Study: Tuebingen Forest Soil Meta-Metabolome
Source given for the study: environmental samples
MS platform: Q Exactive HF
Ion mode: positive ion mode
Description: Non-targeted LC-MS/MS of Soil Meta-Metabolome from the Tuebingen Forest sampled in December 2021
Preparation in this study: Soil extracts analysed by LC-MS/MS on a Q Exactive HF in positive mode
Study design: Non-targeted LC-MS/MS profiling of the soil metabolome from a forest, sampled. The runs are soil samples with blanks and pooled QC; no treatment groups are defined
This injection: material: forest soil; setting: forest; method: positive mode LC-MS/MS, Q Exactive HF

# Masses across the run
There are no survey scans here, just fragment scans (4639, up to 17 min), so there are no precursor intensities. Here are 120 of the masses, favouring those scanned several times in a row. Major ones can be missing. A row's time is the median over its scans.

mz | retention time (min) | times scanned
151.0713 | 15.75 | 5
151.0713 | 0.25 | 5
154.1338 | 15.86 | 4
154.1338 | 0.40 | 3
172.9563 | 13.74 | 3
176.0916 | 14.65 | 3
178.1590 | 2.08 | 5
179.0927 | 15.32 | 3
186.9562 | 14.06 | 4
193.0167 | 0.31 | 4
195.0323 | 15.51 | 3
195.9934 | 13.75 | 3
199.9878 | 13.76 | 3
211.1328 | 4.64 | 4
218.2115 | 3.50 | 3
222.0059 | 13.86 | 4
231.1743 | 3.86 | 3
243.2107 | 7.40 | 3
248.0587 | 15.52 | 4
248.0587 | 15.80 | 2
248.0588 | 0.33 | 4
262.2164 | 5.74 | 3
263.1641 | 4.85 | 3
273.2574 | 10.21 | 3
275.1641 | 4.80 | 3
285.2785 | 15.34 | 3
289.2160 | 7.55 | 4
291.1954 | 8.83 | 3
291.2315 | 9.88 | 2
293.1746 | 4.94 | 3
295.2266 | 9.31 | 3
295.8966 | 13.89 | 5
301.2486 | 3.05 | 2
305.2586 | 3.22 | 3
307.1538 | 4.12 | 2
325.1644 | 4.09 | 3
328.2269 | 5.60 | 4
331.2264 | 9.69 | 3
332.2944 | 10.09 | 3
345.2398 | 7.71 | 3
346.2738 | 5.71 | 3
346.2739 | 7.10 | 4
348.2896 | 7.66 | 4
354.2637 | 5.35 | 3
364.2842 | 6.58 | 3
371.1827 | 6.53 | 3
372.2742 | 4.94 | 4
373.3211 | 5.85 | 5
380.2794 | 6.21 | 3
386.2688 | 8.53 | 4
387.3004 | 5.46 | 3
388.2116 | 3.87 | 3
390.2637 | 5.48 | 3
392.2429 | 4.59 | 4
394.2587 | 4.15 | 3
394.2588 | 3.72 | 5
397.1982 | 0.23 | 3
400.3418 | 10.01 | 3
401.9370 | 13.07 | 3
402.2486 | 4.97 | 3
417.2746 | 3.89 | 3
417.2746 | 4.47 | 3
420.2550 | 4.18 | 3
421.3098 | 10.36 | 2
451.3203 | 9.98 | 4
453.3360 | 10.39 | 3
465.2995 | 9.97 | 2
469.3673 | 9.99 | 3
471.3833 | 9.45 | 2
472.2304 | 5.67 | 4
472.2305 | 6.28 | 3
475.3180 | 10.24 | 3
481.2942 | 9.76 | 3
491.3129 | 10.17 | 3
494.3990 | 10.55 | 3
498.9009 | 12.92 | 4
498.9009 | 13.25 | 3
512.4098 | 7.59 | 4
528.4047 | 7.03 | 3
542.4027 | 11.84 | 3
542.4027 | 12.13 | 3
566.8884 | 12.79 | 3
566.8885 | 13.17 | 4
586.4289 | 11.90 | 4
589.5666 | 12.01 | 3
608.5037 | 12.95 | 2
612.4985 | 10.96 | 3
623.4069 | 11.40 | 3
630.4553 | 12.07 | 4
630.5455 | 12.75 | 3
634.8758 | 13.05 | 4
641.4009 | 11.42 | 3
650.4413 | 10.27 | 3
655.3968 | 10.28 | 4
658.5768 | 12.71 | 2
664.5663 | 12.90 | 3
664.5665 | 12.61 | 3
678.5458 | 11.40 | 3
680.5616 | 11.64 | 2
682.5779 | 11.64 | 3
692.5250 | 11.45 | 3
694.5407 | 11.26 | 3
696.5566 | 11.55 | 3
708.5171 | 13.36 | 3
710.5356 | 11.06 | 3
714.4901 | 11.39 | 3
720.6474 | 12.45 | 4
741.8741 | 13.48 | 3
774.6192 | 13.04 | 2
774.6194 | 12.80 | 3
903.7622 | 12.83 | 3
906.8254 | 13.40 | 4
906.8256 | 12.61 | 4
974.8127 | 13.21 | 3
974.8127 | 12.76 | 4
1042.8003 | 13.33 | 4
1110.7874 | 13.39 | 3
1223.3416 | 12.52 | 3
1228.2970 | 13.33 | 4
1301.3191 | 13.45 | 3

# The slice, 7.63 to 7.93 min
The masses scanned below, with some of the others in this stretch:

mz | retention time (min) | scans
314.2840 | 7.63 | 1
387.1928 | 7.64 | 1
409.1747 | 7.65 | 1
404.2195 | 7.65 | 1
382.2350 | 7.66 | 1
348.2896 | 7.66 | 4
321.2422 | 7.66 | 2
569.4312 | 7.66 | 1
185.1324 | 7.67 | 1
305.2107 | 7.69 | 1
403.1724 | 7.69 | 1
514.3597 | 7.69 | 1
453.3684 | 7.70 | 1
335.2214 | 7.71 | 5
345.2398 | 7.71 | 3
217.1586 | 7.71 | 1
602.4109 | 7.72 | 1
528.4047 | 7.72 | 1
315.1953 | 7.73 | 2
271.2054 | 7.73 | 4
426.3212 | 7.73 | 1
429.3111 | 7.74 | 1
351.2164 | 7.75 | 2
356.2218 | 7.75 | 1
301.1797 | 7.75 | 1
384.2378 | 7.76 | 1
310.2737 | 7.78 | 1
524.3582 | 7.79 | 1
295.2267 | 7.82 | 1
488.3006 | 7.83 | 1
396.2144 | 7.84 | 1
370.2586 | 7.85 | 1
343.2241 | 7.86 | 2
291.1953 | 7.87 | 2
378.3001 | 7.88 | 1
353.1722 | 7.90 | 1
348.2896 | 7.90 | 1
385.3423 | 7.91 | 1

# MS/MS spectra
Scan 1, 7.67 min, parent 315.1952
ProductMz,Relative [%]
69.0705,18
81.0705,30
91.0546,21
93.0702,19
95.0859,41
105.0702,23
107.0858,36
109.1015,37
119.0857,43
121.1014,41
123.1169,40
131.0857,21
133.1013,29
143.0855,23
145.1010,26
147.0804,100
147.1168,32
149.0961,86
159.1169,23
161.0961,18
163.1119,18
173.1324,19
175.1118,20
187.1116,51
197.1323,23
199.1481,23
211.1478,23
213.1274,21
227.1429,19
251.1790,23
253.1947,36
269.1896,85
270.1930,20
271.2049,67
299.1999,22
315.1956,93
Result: C20H27O3+; most likely C20H26O3 as [M+H]+. No structure assigned. Likely class: Prenol lipids.
Annotated peaks: m/z 315.1956 precursor | m/z 269.1896 C19H25O+ (CH2O2 lost) | m/z 253.1947 C19H25+ (CH2O3 lost) | m/z 251.1790 C19H23+ (CH2O2 + H2O lost) | m/z 227.1429 C16H19O+ (C4H8O2 lost) | m/z 213.1274 C15H17O+ | m/z 211.1478 C16H19+ | m/z 199.1481 C15H19+ | m/z 197.1323 C15H17+ | m/z 187.1116 C13H15O+ | m/z 175.1118 C12H15O+ | m/z 163.1119 C11H15O+ | m/z 161.0961 C11H13O+ | m/z 149.0961 C10H13O+ | m/z 147.0804 C10H11O+ | m/z 143.0855 C11H11+ | m/z 119.0857 C9H11+ | m/z 109.1015 C8H13+ | m/z 107.0858 C8H11+ | m/z 105.0702 C8H9+ | m/z 95.0859 C7H11+ | m/z 93.0702 C7H9+ | m/z 91.0546 C7H7+ | m/z 81.0705 C6H9+ | m/z 69.0705 C5H9+

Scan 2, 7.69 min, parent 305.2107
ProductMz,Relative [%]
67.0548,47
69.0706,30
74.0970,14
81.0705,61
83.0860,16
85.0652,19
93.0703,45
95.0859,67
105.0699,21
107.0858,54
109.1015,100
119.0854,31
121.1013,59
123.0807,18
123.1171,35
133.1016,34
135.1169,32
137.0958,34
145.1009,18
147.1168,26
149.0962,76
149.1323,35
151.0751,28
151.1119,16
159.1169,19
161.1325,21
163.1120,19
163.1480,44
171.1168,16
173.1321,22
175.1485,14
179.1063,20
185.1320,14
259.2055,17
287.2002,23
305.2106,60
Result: The ion is C19H29O3+.
Annotated peaks: m/z 305.2106 precursor | m/z 287.2002 C19H27O2+ (H2O lost) | m/z 259.2055 C18H27O+ (CH2O2 lost) | m/z 185.1320 C14H17+ | m/z 179.1063 C11H15O2+ | m/z 175.1485 C13H19+ | m/z 171.1168 C13H15+ | m/z 163.1480 C12H19+ | m/z 163.1120 C11H15O+ | m/z 161.1325 C12H17+ | m/z 151.1119 C10H15O+ | m/z 151.0751 C9H11O2+ | m/z 149.1323 C11H17+ | m/z 149.0962 C10H13O+ | m/z 137.0958 C9H13O+ | m/z 123.0807 C8H11O+ | m/z 119.0854 C9H11+ | m/z 109.1015 C8H13+ | m/z 107.0858 C8H11+ | m/z 105.0699 C8H9+ | m/z 95.0859 C7H11+ | m/z 93.0703 C7H9+ | m/z 85.0652 C5H9O+ | m/z 83.0860 C6H11+ | m/z 81.0705 C6H9+ | m/z 69.0706 C5H9+ | m/z 67.0548 C5H7+

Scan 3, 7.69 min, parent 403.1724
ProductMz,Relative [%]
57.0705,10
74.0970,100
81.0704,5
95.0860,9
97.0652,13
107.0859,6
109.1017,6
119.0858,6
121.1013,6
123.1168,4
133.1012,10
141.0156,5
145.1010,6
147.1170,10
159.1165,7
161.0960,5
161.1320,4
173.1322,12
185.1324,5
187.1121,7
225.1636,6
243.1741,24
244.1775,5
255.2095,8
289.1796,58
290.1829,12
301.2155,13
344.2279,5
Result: By mass alone: 119.0858 C9H11+, 109.1017 C8H13+, 107.0859 C8H11+, 97.0652 C6H9O+, 95.0860 C7H11+, 81.0704 C6H9+, 74.0970 C4H12N+. No formula scored well. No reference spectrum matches.

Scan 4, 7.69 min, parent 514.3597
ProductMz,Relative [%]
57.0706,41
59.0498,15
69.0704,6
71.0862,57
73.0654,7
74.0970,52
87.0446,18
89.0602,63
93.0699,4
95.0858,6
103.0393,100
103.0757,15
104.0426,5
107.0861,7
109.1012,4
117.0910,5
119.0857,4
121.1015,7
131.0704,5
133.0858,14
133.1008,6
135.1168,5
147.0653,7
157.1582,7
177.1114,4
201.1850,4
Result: The ion is C24H52NO10+. Likely class: Carboxylic acids and derivatives.
Annotated peaks: m/z 201.1850 C12H25O2+ | m/z 177.1114 C8H17O4+ | m/z 157.1582 C10H21O+ | m/z 147.0653 C6H11O4+ | m/z 131.0704 C6H11O3+ | m/z 119.0857 C9H11+ | m/z 117.0910 C6H13O2+ | m/z 109.1012 C8H13+ | m/z 107.0861 C8H11+ | m/z 103.0757 C5H11O2+ | m/z 103.0393 C4H7O3+ | m/z 95.0858 C7H11+ | m/z 93.0699 C7H9+ | m/z 89.0602 C4H9O2+ | m/z 87.0446 C4H7O2+ | m/z 73.0654 C4H9O+ | m/z 71.0862 C5H11+ | m/z 69.0704 C5H9+ | m/z 59.0498 C3H7O+ | m/z 57.0706 C4H9+

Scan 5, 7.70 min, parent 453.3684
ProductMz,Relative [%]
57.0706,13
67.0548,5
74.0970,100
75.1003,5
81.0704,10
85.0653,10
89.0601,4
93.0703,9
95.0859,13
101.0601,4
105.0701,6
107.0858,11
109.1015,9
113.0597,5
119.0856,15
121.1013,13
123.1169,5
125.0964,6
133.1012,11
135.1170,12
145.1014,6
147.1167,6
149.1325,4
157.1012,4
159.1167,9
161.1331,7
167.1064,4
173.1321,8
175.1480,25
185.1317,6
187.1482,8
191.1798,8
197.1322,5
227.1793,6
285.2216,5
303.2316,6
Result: Best ion formula, uncertain: C26H49N2O4+. This ion alone may not settle the call.
Annotated peaks: m/z 227.1793 C17H23+ | m/z 197.1322 C15H17+ | m/z 191.1798 C14H23+ | m/z 187.1482 C14H19+ | m/z 175.1480 C13H19+ | m/z 167.1064 C10H15O2+ | m/z 161.1331 C12H17+ | m/z 157.1012 C12H13+ | m/z 149.1325 C11H17+ | m/z 125.0964 C8H13O+ | m/z 119.0856 C9H11+ | m/z 113.0597 C6H9O2+ | m/z 109.1015 C8H13+ | m/z 107.0858 C8H11+ | m/z 105.0701 C8H9+ | m/z 101.0601 C5H9O2+ | m/z 95.0859 C7H11+ | m/z 93.0703 C7H9+ | m/z 85.0653 C5H9O+ | m/z 81.0704 C6H9+ | m/z 74.0970 C4H12N+ | m/z 67.0548 C5H7+ | m/z 57.0706 C4H9+

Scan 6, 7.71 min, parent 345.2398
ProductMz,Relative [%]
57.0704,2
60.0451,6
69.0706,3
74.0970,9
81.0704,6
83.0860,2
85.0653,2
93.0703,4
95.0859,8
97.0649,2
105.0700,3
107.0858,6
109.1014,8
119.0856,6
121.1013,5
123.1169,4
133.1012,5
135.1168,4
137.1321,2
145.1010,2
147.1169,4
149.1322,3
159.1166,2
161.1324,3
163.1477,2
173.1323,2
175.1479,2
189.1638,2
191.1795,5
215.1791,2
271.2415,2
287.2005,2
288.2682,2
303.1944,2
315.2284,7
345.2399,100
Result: Precursor loses C3H6 to 303.1944. By mass alone: 161.1324 C12H17+, 119.0856 C9H11+, 109.1014 C8H13+, 107.0858 C8H11+, 105.0700 C8H9+, 97.0649 C6H9O+, 95.0859 C7H11+, 93.0703 C7H9+, 85.0653 C5H9O+, 83.0860 C6H11+, 81.0704 C6H9+, 74.0970 C4H12N+, 57.0704 C4H9+. No formula scored well. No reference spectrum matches.

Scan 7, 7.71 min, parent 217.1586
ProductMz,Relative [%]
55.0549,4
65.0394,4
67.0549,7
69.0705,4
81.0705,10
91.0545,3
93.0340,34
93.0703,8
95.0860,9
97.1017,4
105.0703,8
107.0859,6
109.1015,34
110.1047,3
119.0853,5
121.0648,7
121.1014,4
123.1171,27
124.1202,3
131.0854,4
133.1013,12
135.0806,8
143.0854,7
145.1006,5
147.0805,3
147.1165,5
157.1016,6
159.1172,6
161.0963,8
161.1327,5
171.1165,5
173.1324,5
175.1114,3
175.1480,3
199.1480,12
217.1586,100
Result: The ion is C15H21O+.
Annotated peaks: m/z 217.1586 precursor | m/z 199.1480 C15H19+ (H2O lost) | m/z 175.1480 C13H19+ (C2H2O lost) | m/z 175.1114 C12H15O+ (C3H6 lost) | m/z 171.1165 C13H15+ (C2H6O lost) | m/z 161.1327 C12H17+ (C3H4O lost) | m/z 161.0963 C11H13O+ (C4H8 lost) | m/z 157.1016 C12H13+ (C3H8O lost) | m/z 147.0805 C10H11O+ (C5H10 lost) | m/z 143.0854 C11H11+ (C4H10O lost) | m/z 135.0806 C9H11O+ (C6H10 lost) | m/z 121.0648 C8H9O+ (C7H12 lost) | m/z 119.0853 C9H11+ (C6H10O lost) | m/z 109.1015 C8H13+ | m/z 107.0859 C8H11+ | m/z 105.0703 C8H9+ | m/z 97.1017 C7H13+ | m/z 95.0860 C7H11+ | m/z 93.0703 C7H9+ | m/z 93.0340 C6H5O+ | m/z 91.0545 C7H7+ | m/z 81.0705 C6H9+ | m/z 69.0705 C5H9+ | m/z 67.0549 C5H7+ | m/z 65.0394 C5H5+ | m/z 55.0549 C4H7+

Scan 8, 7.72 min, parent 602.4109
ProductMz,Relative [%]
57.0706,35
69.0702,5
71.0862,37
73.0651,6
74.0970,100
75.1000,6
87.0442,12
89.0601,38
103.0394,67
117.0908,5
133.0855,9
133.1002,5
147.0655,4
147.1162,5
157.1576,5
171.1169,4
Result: The ion is C28H60NO12+.
Annotated peaks: m/z 171.1169 C13H15+ | m/z 147.0655 C6H11O4+ | m/z 117.0908 C6H13O2+ | m/z 103.0394 C4H7O3+ | m/z 89.0601 C4H9O2+ | m/z 87.0442 C4H7O2+ | m/z 73.0651 C4H9O+ | m/z 71.0862 C5H11+ | m/z 69.0702 C5H9+ | m/z 57.0706 C4H9+

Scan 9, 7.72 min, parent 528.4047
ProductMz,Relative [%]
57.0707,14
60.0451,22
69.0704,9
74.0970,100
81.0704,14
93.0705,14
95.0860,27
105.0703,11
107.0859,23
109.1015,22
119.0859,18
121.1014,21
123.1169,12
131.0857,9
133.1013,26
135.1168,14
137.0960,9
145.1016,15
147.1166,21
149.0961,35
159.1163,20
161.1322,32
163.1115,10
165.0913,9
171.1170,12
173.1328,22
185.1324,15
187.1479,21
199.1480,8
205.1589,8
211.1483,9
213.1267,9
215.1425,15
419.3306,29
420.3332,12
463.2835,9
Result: The ion is C33H54NO4+.
Annotated peaks: m/z 419.3306 C30H43O+ | m/z 215.1425 C15H19O+ | m/z 213.1267 C15H17O+ | m/z 211.1483 C16H19+ | m/z 205.1589 C14H21O+ | m/z 199.1480 C15H19+ | m/z 187.1479 C14H19+ | m/z 185.1324 C14H17+ | m/z 171.1170 C13H15+ | m/z 165.0913 C10H13O2+ | m/z 163.1115 C11H15O+ | m/z 161.1322 C12H17+ | m/z 149.0961 C10H13O+ | m/z 137.0960 C9H13O+ | m/z 119.0859 C9H11+ | m/z 109.1015 C8H13+ | m/z 107.0859 C8H11+ | m/z 105.0703 C8H9+ | m/z 95.0860 C7H11+ | m/z 93.0705 C7H9+ | m/z 81.0704 C6H9+ | m/z 69.0704 C5H9+ | m/z 57.0707 C4H9+

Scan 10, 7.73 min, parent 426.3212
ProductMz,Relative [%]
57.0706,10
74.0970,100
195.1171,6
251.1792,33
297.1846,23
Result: The ion is C24H44NO5+.
Annotated peaks: m/z 195.1171 C15H15+ | m/z 57.0706 C4H9+

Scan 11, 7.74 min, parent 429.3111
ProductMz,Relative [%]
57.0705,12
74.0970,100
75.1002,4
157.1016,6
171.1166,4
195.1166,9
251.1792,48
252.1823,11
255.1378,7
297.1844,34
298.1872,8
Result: By mass alone: 157.1016 C12H13+, 74.0970 C4H12N+. No formula scored well. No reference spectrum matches.

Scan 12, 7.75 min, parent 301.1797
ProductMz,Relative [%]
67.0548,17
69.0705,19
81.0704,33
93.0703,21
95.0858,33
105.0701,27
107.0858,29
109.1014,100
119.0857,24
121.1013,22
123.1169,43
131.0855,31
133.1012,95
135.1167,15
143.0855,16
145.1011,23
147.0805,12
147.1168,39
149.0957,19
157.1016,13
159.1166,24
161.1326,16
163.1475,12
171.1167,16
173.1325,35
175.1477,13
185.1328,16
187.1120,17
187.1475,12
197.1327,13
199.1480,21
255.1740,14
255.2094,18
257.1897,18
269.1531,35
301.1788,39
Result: The ion is C19H25O3+.
Annotated peaks: m/z 301.1788 precursor | m/z 269.1531 C18H21O2+ (CH4O lost) | m/z 257.1897 C18H25O+ (CO2 lost) | m/z 255.1740 C18H23O+ (CH2O2 lost) | m/z 199.1480 C15H19+ | m/z 197.1327 C15H17+ | m/z 187.1475 C14H19+ | m/z 187.1120 C13H15O+ | m/z 185.1328 C14H17+ | m/z 175.1477 C13H19+ | m/z 171.1167 C13H15+ | m/z 163.1475 C12H19+ | m/z 161.1326 C12H17+ | m/z 157.1016 C12H13+ | m/z 149.0957 C10H13O+ | m/z 147.0805 C10H11O+ | m/z 143.0855 C11H11+ | m/z 119.0857 C9H11+ | m/z 109.1014 C8H13+ | m/z 107.0858 C8H11+ | m/z 105.0701 C8H9+ | m/z 95.0858 C7H11+ | m/z 93.0703 C7H9+ | m/z 81.0704 C6H9+ | m/z 69.0705 C5H9+ | m/z 67.0548 C5H7+

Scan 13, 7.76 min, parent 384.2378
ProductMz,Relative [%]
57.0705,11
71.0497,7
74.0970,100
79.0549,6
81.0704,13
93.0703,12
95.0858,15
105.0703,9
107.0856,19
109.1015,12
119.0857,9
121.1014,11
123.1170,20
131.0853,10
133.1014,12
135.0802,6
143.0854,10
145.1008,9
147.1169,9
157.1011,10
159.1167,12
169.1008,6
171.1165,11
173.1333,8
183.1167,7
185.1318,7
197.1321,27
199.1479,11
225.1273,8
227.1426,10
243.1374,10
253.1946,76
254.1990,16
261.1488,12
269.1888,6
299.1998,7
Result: Best ion formula, uncertain: C20H34NO6+.
Annotated peaks: m/z 253.1946 C19H25+ | m/z 199.1479 C15H19+ | m/z 197.1321 C15H17+ | m/z 185.1318 C14H17+ | m/z 183.1167 C14H15+ | m/z 171.1165 C13H15+ | m/z 169.1008 C13H13+ | m/z 157.1011 C12H13+ | m/z 143.0854 C11H11+ | m/z 135.0802 C9H11O+ | m/z 119.0857 C9H11+ | m/z 109.1015 C8H13+ | m/z 107.0856 C8H11+ | m/z 105.0703 C8H9+ | m/z 95.0858 C7H11+ | m/z 93.0703 C7H9+ | m/z 81.0704 C6H9+ | m/z 79.0549 C6H7+ | m/z 71.0497 C4H7O+ | m/z 57.0705 C4H9+

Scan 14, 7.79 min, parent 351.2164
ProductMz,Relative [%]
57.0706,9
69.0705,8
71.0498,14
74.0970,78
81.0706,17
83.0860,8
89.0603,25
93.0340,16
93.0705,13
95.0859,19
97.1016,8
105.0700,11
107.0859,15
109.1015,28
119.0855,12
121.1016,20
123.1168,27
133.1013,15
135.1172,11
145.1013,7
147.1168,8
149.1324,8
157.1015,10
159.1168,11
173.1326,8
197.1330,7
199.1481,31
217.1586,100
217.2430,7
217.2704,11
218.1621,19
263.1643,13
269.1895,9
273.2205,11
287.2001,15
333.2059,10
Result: C20H31O5+; most likely C20H30O5 as [M+H]+. No structure assigned.
Annotated peaks: m/z 333.2059 C20H29O4+ (H2O lost) | m/z 287.2001 C19H27O2+ (CH2O2 + H2O lost) | m/z 269.1895 C19H25O+ | m/z 263.1643 C16H23O3+ (C4H8O2 lost) | m/z 217.1586 C15H21O+ | m/z 199.1481 C15H19+ | m/z 157.1015 C12H13+ | m/z 149.1324 C11H17+ | m/z 119.0855 C9H11+ | m/z 109.1015 C8H13+ | m/z 107.0859 C8H11+ | m/z 105.0700 C8H9+ | m/z 97.1016 C7H13+ | m/z 95.0859 C7H11+ | m/z 93.0705 C7H9+ | m/z 93.0340 C6H5O+ | m/z 83.0860 C6H11+ | m/z 81.0706 C6H9+ | m/z 71.0498 C4H7O+ | m/z 69.0705 C5H9+ | m/z 57.0706 C4H9+

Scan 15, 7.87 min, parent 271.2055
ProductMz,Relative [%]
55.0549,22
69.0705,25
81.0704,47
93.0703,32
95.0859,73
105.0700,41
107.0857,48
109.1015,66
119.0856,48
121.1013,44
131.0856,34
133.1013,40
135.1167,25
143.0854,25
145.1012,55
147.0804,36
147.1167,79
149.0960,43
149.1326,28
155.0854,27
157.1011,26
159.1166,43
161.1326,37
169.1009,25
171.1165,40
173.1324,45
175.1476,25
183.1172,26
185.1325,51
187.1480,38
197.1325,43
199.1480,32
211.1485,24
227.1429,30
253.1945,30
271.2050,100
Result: The ion is C19H27O+.
Annotated peaks: m/z 271.2050 precursor | m/z 253.1945 C19H25+ (H2O lost) | m/z 227.1429 C16H19O+ (C3H8 lost) | m/z 211.1485 C16H19+ (C3H8O lost) | m/z 199.1480 C15H19+ (C4H8O lost) | m/z 197.1325 C15H17+ (C4H10O lost) | m/z 187.1480 C14H19+ (C5H8O lost) | m/z 185.1325 C14H17+ (C5H10O lost) | m/z 183.1172 C14H15+ (C5H12O lost) | m/z 175.1476 C13H19+ (C6H8O lost) | m/z 171.1165 C13H15+ | m/z 169.1009 C13H13+ | m/z 161.1326 C12H17+ | m/z 157.1011 C12H13+ | m/z 155.0854 C12H11+ | m/z 149.1326 C11H17+ | m/z 149.0960 C10H13O+ | m/z 147.0804 C10H11O+ | m/z 143.0854 C11H11+ | m/z 119.0856 C9H11+ | m/z 109.1015 C8H13+ | m/z 107.0857 C8H11+ | m/z 105.0700 C8H9+ | m/z 95.0859 C7H11+ | m/z 93.0703 C7H9+ | m/z 81.0704 C6H9+ | m/z 69.0705 C5H9+ | m/z 55.0549 C4H7+

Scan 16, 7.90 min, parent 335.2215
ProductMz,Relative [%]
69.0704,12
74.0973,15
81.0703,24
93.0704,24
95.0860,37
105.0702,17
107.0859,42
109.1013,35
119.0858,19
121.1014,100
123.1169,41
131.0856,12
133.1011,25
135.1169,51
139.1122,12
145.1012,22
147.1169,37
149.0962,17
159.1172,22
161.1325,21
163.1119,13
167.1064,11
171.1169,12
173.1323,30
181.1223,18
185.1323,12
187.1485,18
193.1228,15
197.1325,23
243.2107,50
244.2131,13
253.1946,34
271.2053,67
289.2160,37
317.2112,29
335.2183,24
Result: C20H31O4+; most likely C20H30O4 as [M+H]+. No structure assigned.
Annotated peaks: m/z 335.2183 precursor | m/z 317.2112 C20H29O3+ (H2O lost) | m/z 289.2160 C19H29O2+ (CH2O2 lost) | m/z 271.2053 C19H27O+ (CH2O2 + H2O lost) | m/z 253.1946 C19H25+ | m/z 243.2107 C18H27+ (C2H4O4 lost) | m/z 193.1228 C12H17O2+ | m/z 187.1485 C14H19+ | m/z 185.1323 C14H17+ | m/z 181.1223 C11H17O2+ | m/z 171.1169 C13H15+ | m/z 167.1064 C10H15O2+ | m/z 163.1119 C11H15O+ | m/z 161.1325 C12H17+ | m/z 149.0962 C10H13O+ | m/z 139.1122 C9H15O+ | m/z 119.0858 C9H11+ | m/z 109.1013 C8H13+ | m/z 107.0859 C8H11+ | m/z 105.0702 C8H9+ | m/z 95.0860 C7H11+ | m/z 93.0704 C7H9+ | m/z 81.0703 C6H9+ | m/z 69.0704 C5H9+
Chance of each structure for C20H30O4 [M+H]+: 12% C=CC1(C)CC(O)C2(CCC3C(C)(C(=O)O)CCCC3(C)C2=O)C1 | 10% CC1(C(=O)O)CCCC2(C)C3CCC4CC3(CCC12)CC4C(=O)O | 5% Agathic acid, C=C1CCC2C(C)(C(=O)O)CCCC2(C)C1CCC(C)=CC(=O)O | 4% CC12CCC3C4(C)CCCC(C)(C(=O)O)C4CCC3(C1)C(O)C2=O | 4% CC1C(=O)C23CCC4C(C)(C(=O)O)CCCC4(C)C2(O)CCC1C3 | 65% other

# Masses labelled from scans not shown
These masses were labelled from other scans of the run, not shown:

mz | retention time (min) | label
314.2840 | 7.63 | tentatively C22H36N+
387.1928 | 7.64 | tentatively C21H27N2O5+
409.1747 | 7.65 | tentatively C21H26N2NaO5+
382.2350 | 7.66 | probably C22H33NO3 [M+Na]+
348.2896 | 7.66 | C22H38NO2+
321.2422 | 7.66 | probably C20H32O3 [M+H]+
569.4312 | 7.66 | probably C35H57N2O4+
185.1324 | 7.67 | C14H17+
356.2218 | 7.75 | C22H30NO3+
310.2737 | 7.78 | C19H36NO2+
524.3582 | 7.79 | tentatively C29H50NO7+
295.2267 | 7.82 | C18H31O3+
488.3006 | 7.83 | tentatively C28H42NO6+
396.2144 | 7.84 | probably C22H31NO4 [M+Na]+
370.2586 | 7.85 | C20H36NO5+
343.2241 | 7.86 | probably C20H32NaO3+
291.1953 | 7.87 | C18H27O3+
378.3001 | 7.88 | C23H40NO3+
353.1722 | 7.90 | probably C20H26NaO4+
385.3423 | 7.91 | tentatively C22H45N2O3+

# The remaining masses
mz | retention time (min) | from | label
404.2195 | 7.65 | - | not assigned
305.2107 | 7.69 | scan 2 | C19H29O3+
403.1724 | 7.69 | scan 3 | not assigned
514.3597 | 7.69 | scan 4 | C24H52NO10+
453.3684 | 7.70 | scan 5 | tentatively C26H49N2O4+
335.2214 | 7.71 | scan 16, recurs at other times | probably C20H30O4 [M+H]+ (perhaps background, or a peak's tail)
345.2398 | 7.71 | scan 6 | not assigned
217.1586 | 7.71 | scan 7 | C15H21O+
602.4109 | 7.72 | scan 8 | C28H60NO12+
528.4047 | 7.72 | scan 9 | C33H54NO4+
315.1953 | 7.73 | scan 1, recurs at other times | probably C20H26O3 [M+H]+ (perhaps background, or a peak's tail)
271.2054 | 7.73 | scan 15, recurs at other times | C19H27O+ (perhaps background, or a peak's tail)
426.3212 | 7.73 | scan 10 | C24H44NO5+
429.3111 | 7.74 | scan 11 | not assigned
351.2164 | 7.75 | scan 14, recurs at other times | probably C20H30O5 [M+H]+ (perhaps background, or a peak's tail)
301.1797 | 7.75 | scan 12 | C19H25O3+
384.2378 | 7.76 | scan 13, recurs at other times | tentatively C20H34NO6+ (perhaps background, or a peak's tail)
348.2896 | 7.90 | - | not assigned